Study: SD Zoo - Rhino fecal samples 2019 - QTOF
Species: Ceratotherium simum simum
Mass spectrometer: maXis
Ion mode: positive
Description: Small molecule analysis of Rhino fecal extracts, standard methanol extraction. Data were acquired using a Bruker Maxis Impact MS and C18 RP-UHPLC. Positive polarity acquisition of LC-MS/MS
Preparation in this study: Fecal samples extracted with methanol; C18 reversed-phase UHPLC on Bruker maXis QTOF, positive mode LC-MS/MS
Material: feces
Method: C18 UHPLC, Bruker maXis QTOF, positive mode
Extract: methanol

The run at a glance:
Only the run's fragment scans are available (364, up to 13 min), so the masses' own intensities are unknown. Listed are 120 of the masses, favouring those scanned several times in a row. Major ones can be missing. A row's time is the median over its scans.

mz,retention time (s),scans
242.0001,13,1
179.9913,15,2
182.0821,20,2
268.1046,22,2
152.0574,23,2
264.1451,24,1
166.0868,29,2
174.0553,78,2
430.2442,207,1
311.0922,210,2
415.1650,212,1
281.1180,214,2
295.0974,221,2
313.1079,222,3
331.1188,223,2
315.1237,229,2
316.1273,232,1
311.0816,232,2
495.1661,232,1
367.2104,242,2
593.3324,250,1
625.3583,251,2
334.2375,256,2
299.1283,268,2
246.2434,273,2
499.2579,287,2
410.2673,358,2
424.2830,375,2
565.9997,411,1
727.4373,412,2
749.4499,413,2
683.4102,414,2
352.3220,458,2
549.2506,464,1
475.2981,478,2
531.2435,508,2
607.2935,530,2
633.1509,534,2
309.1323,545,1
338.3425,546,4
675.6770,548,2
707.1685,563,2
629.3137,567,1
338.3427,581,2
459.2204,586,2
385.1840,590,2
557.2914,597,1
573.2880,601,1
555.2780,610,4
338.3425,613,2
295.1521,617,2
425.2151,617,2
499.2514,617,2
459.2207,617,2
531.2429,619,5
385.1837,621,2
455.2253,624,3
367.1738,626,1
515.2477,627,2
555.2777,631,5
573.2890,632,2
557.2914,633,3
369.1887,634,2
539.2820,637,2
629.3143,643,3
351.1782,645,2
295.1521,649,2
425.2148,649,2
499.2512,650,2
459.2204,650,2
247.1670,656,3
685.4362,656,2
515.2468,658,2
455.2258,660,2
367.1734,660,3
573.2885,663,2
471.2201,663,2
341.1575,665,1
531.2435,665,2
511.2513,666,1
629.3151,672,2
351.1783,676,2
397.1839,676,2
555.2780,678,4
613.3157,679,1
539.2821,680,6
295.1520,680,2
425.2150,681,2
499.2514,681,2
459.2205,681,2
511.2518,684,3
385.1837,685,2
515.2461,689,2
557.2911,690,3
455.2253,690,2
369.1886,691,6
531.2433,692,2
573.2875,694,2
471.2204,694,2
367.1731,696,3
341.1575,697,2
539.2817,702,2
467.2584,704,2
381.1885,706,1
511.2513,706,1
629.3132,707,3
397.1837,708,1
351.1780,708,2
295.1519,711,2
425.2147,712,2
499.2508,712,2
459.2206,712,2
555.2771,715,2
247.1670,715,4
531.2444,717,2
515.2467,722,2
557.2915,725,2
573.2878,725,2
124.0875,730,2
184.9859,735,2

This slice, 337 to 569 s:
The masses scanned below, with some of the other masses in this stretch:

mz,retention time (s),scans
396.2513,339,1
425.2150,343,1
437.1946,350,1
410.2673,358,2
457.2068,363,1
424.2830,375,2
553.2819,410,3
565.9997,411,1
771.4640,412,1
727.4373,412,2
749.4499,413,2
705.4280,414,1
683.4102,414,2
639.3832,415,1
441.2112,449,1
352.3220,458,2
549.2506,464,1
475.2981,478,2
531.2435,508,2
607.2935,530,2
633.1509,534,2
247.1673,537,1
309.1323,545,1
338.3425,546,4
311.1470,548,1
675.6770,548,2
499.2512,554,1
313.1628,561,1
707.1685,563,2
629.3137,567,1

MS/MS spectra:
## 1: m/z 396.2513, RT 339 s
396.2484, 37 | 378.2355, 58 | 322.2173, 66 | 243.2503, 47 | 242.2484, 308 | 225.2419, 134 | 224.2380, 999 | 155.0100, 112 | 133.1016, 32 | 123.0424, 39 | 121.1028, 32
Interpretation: Likely formula C18H38NO6P ([M+H]+, ion C18H39NO6P+). (p = 0.79).
Peak assignments:
  322.2173 C15H33NO4P+
  242.2484 C15H32NO+
  224.2380 C15H30N+
  155.0100 C3H8O5P+

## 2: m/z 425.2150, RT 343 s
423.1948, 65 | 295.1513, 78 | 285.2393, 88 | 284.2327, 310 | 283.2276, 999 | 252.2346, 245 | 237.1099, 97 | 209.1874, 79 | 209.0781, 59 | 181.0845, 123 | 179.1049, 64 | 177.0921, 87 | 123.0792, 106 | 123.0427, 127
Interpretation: Ion formula probably C20H34NaO8+. This spectrum alone may not be enough to confirm it. (p = 0.67).
Peak assignments:
  209.1874 C12H26NaO+
  179.1049 C9H16NaO2+
  123.0792 C6H12NaO+

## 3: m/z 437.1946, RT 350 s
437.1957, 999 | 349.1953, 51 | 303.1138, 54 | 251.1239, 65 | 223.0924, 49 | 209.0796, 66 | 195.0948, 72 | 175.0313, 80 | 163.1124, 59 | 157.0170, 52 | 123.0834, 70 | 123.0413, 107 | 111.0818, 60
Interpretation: Ion formula probably C24H30NaO6+. This scan alone may not settle the call.

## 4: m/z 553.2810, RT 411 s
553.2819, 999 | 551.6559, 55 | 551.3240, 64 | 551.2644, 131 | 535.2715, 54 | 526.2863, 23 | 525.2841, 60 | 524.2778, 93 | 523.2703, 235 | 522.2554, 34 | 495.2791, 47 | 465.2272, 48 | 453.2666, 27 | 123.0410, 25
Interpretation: Ion formula probably C30H42NaO8+. This scan alone may not settle the call. (p = 0.74).
Peak assignments:
  553.2819 precursor
  535.2715 C30H40NaO7+
  525.2841 C29H42NaO7+
  523.2703 C29H40NaO7+

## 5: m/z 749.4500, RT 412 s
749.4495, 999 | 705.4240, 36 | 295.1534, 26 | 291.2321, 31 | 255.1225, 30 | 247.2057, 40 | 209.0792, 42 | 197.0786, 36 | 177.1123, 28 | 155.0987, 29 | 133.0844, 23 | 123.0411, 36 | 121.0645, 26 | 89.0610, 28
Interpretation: Ion formula probably C34H69O17+. This scan alone may not settle the call. (p = 0.68).
Peak assignments:
  749.4495 precursor
  705.4240 C32H65O16+
  291.2321 C19H31O2+
  247.2057 C17H27O+
  177.1123 C8H17O4+
  89.0610 C4H9O2+

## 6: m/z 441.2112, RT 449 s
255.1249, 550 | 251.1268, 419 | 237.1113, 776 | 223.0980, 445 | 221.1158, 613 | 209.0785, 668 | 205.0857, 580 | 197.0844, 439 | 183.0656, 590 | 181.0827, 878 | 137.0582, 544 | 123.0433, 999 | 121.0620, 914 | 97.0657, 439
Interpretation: Likely formula C20H34O9 ([M+Na]+, ion C20H34NaO9+). This scan alone may not settle the call. (p = 0.80).
Peak assignments:
  223.0980 C12H15O4+
  221.1158 C11H18NaO3+
  97.0657 C6H9O+

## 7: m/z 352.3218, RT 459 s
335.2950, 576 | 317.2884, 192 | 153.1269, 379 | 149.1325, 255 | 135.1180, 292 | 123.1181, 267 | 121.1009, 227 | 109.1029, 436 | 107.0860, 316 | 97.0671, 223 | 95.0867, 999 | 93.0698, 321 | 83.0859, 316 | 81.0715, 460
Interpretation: A weak lead: FA 22:3, C22H38O2, [M+NH4]+. (p = 0.53).
Peak assignments:
  335.2950 C22H39O2+
  317.2884 C22H37O+
  153.1269 C10H17O+
  149.1325 C11H17+
  135.1180 C10H15+
  123.1181 C9H15+
  121.1009 C9H13+
  109.1029 C8H13+
  107.0860 C8H11+
  95.0867 C7H11+
  93.0698 C7H9+
  83.0859 C6H11+
  81.0715 C6H9+

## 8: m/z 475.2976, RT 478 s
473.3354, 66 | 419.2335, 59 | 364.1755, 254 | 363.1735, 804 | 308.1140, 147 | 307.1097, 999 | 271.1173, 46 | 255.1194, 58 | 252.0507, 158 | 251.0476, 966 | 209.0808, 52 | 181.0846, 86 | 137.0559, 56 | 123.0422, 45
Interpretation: Likely formula C28H43O4P ([M+H]+, ion C28H44O4P+). (p = 0.87).
Peak assignments:
  419.2335 C24H36O4P+
  363.1735 C20H28O4P+
  307.1097 C16H20O4P+
  251.0476 C12H12O4P+

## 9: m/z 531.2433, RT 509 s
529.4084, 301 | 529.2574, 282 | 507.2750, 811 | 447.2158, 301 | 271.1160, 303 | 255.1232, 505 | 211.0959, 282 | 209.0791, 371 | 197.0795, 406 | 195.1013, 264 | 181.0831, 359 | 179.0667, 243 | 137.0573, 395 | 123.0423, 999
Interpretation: Composition C25H39O12+; not identified further. This scan alone may not settle the call. Some main peaks are unassigned, so the spectrum may be mixed.

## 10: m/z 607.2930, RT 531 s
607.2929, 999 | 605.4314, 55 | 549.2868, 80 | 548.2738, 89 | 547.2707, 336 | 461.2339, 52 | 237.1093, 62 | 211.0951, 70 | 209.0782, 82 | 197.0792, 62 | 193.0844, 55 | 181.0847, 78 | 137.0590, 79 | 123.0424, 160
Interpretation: Ion formula probably C36H39N4O5+. This scan alone may not settle the call. (p = 0.74).
Peak assignments:
  607.2929 precursor
  549.2868 C34H37N4O3+
  547.2707 C34H35N4O3+

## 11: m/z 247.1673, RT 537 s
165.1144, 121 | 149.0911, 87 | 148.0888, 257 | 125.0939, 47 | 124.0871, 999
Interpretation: Ion formula probably C12H19N6+. (p = 0.74).
Peak assignments:
  165.1144 C8H13N4+
  148.0888 C8H10N3+
  124.0871 C6H10N3+

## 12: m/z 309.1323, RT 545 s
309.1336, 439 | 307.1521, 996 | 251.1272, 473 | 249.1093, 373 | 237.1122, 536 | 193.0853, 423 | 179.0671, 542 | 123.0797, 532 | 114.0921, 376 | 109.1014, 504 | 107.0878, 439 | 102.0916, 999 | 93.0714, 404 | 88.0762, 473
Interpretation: Ion formula probably C14H22NaO6+. This scan alone may not settle the call. (p = 0.73).
Peak assignments:
  309.1336 precursor
  249.1093 C12H18NaO4+
  109.1014 C8H13+
  93.0714 C7H9+

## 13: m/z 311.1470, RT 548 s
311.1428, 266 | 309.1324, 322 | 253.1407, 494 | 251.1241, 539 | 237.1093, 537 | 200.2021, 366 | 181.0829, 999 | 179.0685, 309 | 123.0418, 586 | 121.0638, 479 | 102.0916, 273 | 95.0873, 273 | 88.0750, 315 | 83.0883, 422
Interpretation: Ion formula probably C14H24NaO6+. This scan alone may not settle the call. (p = 0.80).
Peak assignments:
  253.1407 C12H22NaO4+
  95.0873 C7H11+

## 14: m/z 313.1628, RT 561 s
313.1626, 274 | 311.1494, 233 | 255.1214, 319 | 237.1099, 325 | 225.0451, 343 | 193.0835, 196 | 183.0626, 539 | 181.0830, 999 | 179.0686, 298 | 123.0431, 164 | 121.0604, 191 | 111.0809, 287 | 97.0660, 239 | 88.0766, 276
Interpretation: Likely formula C14H26O6 ([M+Na]+, ion C14H26NaO6+). This scan alone may not settle the call. (p = 0.72).
Peak assignments:
  313.1626 precursor
  111.0809 C7H11O+
  97.0660 C6H9O+

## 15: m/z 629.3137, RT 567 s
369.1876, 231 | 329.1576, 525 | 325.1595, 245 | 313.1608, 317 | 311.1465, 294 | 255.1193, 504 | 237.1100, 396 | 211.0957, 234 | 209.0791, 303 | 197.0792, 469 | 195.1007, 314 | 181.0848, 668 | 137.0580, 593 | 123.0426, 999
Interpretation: Tentative formulas, best first: C29H50NaO13+, score 0.09.

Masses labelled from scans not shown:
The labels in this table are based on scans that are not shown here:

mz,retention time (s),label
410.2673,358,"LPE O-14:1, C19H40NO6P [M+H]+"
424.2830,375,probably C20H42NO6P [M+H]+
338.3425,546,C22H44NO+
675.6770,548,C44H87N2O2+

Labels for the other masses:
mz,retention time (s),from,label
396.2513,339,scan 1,probably C18H38NO6P [M+H]+
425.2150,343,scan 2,tentatively C20H34NaO8+
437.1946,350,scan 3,tentatively C24H30NaO6+
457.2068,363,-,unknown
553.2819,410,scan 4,tentatively C30H42NaO8+
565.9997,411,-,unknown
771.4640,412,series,"probably an ethoxylated polymer, in a series 44.026 Da apart in neutral mass"
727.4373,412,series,"probably an ethoxylated polymer, in a series 44.026 Da apart in neutral mass"
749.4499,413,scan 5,"tentatively C34H69O17+, in a PEG-type series, so probably a contaminant"
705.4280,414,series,"probably an ethoxylated polymer, in a series 44.026 Da apart in neutral mass"
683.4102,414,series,"probably an ethoxylated polymer, in a series 44.026 Da apart in neutral mass"
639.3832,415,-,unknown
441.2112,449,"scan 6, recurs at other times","probably C20H34O9 [M+Na]+ (perhaps background, or a peak's tail)"
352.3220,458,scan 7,"tentatively FA 22:3, C22H38O2 [M+NH4]+"
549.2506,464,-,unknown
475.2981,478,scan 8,probably C28H43O4P [M+H]+
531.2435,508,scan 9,probably C25H39O12+ (the spectrum may be mixed)
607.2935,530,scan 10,tentatively C36H39N4O5+
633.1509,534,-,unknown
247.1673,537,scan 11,tentatively C12H19N6+
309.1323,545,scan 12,tentatively C14H22NaO6+
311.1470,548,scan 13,tentatively C14H24NaO6+
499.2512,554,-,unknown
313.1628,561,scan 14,probably C14H26O6 [M+Na]+
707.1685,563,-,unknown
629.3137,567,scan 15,unknown